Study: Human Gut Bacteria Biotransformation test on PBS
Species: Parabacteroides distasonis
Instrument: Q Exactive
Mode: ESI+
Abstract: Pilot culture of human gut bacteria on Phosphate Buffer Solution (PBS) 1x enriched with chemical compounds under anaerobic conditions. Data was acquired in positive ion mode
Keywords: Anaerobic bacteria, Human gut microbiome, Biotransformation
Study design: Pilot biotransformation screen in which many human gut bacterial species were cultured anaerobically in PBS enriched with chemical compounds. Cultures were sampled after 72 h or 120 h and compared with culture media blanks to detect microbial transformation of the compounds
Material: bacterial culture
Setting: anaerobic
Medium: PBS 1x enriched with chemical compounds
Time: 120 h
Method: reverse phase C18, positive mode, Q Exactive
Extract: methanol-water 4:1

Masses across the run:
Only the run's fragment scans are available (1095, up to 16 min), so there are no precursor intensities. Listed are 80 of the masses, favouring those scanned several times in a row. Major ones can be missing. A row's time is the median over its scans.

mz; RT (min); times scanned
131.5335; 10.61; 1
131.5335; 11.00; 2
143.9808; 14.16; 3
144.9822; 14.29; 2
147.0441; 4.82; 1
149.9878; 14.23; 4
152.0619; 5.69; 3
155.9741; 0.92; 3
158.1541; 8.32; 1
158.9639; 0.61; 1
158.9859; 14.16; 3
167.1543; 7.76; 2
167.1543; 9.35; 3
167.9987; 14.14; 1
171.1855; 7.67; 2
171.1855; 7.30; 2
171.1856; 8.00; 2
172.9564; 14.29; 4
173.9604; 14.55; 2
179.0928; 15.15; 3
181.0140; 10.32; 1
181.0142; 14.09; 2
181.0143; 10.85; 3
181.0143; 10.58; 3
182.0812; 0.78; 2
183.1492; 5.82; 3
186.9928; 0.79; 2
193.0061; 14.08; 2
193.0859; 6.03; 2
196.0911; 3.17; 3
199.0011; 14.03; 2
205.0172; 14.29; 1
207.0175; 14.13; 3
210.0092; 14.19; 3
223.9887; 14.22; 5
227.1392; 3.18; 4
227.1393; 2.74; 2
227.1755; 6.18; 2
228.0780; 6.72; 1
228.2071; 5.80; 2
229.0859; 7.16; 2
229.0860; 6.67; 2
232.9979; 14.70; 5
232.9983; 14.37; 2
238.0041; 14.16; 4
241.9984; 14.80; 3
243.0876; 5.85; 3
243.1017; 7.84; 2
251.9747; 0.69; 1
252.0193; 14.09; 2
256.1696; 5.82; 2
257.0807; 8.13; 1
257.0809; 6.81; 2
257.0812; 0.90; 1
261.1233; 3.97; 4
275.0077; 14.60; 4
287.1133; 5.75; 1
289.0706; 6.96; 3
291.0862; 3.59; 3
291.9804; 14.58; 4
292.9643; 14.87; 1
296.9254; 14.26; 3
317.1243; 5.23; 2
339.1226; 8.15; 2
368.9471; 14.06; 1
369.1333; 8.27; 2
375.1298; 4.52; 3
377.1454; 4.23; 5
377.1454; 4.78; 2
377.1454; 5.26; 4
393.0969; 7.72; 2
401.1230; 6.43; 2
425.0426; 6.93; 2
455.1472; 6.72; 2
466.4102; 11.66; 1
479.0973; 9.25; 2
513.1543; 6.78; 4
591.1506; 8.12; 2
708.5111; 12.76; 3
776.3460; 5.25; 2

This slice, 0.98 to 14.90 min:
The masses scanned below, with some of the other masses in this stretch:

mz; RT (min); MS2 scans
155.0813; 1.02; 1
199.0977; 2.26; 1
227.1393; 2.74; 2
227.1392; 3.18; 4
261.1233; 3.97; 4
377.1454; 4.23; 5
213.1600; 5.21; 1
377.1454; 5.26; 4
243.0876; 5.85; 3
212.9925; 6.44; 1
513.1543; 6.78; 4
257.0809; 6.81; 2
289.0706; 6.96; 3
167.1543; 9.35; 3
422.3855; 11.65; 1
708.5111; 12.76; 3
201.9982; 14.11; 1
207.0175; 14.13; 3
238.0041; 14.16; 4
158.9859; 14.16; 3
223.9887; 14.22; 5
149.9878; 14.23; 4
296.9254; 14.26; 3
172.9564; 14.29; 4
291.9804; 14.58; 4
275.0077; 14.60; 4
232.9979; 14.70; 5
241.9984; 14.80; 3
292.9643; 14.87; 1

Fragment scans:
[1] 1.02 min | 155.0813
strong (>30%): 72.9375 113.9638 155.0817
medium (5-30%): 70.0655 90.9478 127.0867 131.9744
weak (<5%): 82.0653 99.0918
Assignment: Ion formula C7H11N2O2+; adduct and structure open. Much of the strong signal is not assigned to this ion.

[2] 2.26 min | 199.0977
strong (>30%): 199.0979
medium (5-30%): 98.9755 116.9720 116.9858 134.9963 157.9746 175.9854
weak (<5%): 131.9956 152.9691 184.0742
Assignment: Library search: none. No formula scored well.

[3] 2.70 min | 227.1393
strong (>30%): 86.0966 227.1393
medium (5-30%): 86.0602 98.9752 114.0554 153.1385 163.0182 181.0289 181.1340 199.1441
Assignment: Tentatively cyclo(L-Leu-L-4-Hyp), CC(C)CC1NC(=O)C2CC(O)CN2C1=O or a related isomer (C11H18N2O3, [M+H]+). Estimated probability 0.64. Likely class: Carboxylic acids and derivatives.
Annotated peaks: 227.1393: C11H19N2O3+ precursor; 199.1441: C10H19N2O2+ loss of CO; 181.1340: C10H17N2O+ loss of CH2O2; 153.1385: C9H17N2+ loss of C2H2O3; 114.0554: C5H8NO2+; 86.0966: C5H12N+; 86.0602: C4H8NO+
Chance of each structure for C11H18N2O3 [M+H]+: 0.16 cyclo(L-Leu-L-4-Hyp), CC(C)CC1NC(=O)C2CC(O)CN2C1=O; 0.16 CC(C)CC1NC(=O)C2C(O)CCN2C1=O; 0.06 CCC(C)C1NC(=O)C2CC(O)CN2C1=O; 0.05 CC(C)CC1N=C(O)C2CCC(O)N2C1=O; 0.57 other

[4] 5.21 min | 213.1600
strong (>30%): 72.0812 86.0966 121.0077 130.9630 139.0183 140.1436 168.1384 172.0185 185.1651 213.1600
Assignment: Tentative composition C11H21N2O2+. Estimated probability 0.88. Likely class: Carboxylic acids and derivatives.
Annotated peaks: 213.1600: C11H21N2O2+ precursor; 185.1651: C10H21N2O+ loss of CO; 168.1384: C10H18NO+ loss of CH3NO; 140.1436: C9H18N+ loss of C2H3NO2; 86.0966: C5H12N+; 72.0812: C4H10N+

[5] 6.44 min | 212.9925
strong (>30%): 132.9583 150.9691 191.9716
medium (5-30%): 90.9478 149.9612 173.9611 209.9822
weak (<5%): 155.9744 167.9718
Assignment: Reads as inorganic or metal-containing ion. Estimated probability 0.80.

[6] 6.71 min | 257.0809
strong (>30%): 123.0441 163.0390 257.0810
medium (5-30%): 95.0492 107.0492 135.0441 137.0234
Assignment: Dihydrodaidzein, C15H12O4, [M+H]+, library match (level 2). SMILES O=C1c2ccc(O)cc2OCC1c1ccc(O)cc1. Class: Isoflavonoids.
Annotated peaks: 257.0810: C15H13O4+ precursor; 163.0390: C9H7O3+ (piece *C1COc2cc(O)ccc2C1=O); 137.0234: C7H5O3+; 135.0441: C8H7O2+; 123.0441: C7H7O2+; 107.0492: C7H7O+; 95.0492: C6H7O+ (piece *c1ccc(O)cc1)

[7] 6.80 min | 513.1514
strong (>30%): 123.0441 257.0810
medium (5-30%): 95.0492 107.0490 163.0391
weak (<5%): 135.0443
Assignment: Comes out with scan 6, and the two masses fit one molecule, C15H12O4, as [M+H]+ there and [2M+H]+ here. Going by this scan only: The ion at 257.0810 would be the monomer if this is a proton-bound dimer. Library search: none. Formula candidates: C28H26NaO8+ 0.33; C26H29N2O5S2+ 0.13.

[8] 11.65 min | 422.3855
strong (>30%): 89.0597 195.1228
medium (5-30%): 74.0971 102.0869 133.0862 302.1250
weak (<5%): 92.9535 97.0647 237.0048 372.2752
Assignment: Ion C23H52NO5+, likely [M+NH4]+ of C23H48O5; structure open. Estimated probability 0.90.
Annotated peaks: 195.1228: C8H19O5+; 97.0647: C6H9O+
Chance of each structure for C23H48O5 [M+NH4]+: 0.48 2-[2-[2-(2-pentadecoxyethoxy)ethoxy]ethoxy]ethanol, CCCCCCCCCCCCCCCOCCOCCOCCOCCO; 0.52 other

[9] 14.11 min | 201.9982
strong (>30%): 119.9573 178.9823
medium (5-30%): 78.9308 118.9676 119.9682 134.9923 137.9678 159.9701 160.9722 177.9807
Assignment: Reads as inorganic or metal-containing ion. Estimated probability 0.80.

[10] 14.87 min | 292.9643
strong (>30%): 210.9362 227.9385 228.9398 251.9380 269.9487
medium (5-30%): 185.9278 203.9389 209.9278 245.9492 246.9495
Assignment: Reads as inorganic or metal-containing ion. Estimated probability 0.80.

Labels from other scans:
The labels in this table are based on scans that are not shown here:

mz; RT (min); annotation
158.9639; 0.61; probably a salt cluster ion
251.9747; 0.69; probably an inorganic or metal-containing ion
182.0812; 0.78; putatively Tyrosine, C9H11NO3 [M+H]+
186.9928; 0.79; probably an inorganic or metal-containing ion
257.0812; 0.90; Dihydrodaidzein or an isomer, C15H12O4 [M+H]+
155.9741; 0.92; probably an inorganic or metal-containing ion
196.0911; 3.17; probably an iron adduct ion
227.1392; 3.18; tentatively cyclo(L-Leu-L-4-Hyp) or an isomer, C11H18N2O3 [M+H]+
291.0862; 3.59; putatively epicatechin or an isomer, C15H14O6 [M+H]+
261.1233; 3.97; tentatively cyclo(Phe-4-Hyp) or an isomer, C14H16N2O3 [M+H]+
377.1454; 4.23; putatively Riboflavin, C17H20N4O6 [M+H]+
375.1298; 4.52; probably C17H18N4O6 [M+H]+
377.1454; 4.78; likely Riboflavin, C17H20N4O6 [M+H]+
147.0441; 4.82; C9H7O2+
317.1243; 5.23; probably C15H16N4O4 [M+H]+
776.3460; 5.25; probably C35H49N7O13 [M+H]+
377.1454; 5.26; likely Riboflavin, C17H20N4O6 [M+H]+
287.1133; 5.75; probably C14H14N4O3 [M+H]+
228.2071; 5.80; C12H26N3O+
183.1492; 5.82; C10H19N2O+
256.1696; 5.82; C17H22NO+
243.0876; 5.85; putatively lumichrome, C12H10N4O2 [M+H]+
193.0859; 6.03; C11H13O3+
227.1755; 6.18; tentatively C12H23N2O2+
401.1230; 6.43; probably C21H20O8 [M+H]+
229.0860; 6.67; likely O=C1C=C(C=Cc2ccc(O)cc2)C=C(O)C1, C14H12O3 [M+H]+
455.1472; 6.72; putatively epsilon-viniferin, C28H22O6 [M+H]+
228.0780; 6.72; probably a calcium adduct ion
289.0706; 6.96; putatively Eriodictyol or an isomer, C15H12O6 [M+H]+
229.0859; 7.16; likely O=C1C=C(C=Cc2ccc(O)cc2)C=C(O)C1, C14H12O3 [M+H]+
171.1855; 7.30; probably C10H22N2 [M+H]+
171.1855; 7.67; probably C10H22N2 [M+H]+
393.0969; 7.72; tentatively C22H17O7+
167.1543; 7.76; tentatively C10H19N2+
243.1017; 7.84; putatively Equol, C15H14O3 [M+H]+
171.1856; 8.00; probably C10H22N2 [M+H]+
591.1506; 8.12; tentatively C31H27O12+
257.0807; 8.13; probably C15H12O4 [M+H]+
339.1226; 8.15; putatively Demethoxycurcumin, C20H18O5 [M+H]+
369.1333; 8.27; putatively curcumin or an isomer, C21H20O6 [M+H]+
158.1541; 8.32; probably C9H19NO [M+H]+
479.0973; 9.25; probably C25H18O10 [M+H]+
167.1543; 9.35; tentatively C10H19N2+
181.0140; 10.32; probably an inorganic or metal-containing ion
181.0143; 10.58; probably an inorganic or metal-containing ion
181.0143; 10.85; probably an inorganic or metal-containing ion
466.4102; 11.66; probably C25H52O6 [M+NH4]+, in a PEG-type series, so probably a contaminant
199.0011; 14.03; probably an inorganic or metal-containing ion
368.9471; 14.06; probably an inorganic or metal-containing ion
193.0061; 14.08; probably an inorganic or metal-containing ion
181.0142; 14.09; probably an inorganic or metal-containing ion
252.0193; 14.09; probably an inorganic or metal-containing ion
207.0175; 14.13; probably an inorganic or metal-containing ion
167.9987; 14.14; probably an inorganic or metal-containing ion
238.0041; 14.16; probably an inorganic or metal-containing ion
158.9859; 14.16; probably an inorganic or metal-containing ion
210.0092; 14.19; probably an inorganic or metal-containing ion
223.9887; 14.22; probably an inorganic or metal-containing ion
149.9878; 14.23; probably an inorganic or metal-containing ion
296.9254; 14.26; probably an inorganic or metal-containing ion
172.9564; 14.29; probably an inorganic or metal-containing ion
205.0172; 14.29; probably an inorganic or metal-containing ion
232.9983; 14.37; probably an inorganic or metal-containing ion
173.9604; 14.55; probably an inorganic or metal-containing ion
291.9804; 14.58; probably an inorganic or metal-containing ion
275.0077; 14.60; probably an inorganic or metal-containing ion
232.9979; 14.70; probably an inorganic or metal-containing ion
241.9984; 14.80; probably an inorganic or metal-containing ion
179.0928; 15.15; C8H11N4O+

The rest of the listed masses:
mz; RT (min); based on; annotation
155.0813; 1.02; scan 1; probably C7H11N2O2+ (the spectrum may be mixed)
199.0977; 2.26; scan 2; unlabelled
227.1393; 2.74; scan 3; tentatively cyclo(L-Leu-L-4-Hyp) or an isomer, C11H18N2O3 [M+H]+
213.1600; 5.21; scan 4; tentatively C11H21N2O2+
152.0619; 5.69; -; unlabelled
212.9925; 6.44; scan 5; probably an inorganic or metal-containing ion
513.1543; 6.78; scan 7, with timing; probably [2M+H]+ of the molecule that gives 257.0809 (putatively Dihydrodaidzein)
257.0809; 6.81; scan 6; putatively Dihydrodaidzein, C15H12O4 [M+H]+
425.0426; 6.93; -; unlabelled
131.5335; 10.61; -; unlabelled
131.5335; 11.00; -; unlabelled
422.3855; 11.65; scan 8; probably C23H48O5 [M+NH4]+, in a PEG-type series, so probably a contaminant
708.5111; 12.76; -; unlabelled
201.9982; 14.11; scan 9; probably an inorganic or metal-containing ion
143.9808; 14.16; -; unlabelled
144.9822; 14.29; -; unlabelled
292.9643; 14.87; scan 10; probably an inorganic or metal-containing ion

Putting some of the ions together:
- At 6.81 min, 2 masses probably come from one molecule, putatively Dihydrodaidzein (C15H12O4): 257.0809 [M+H]+ and 513.1543 [2M+H]+.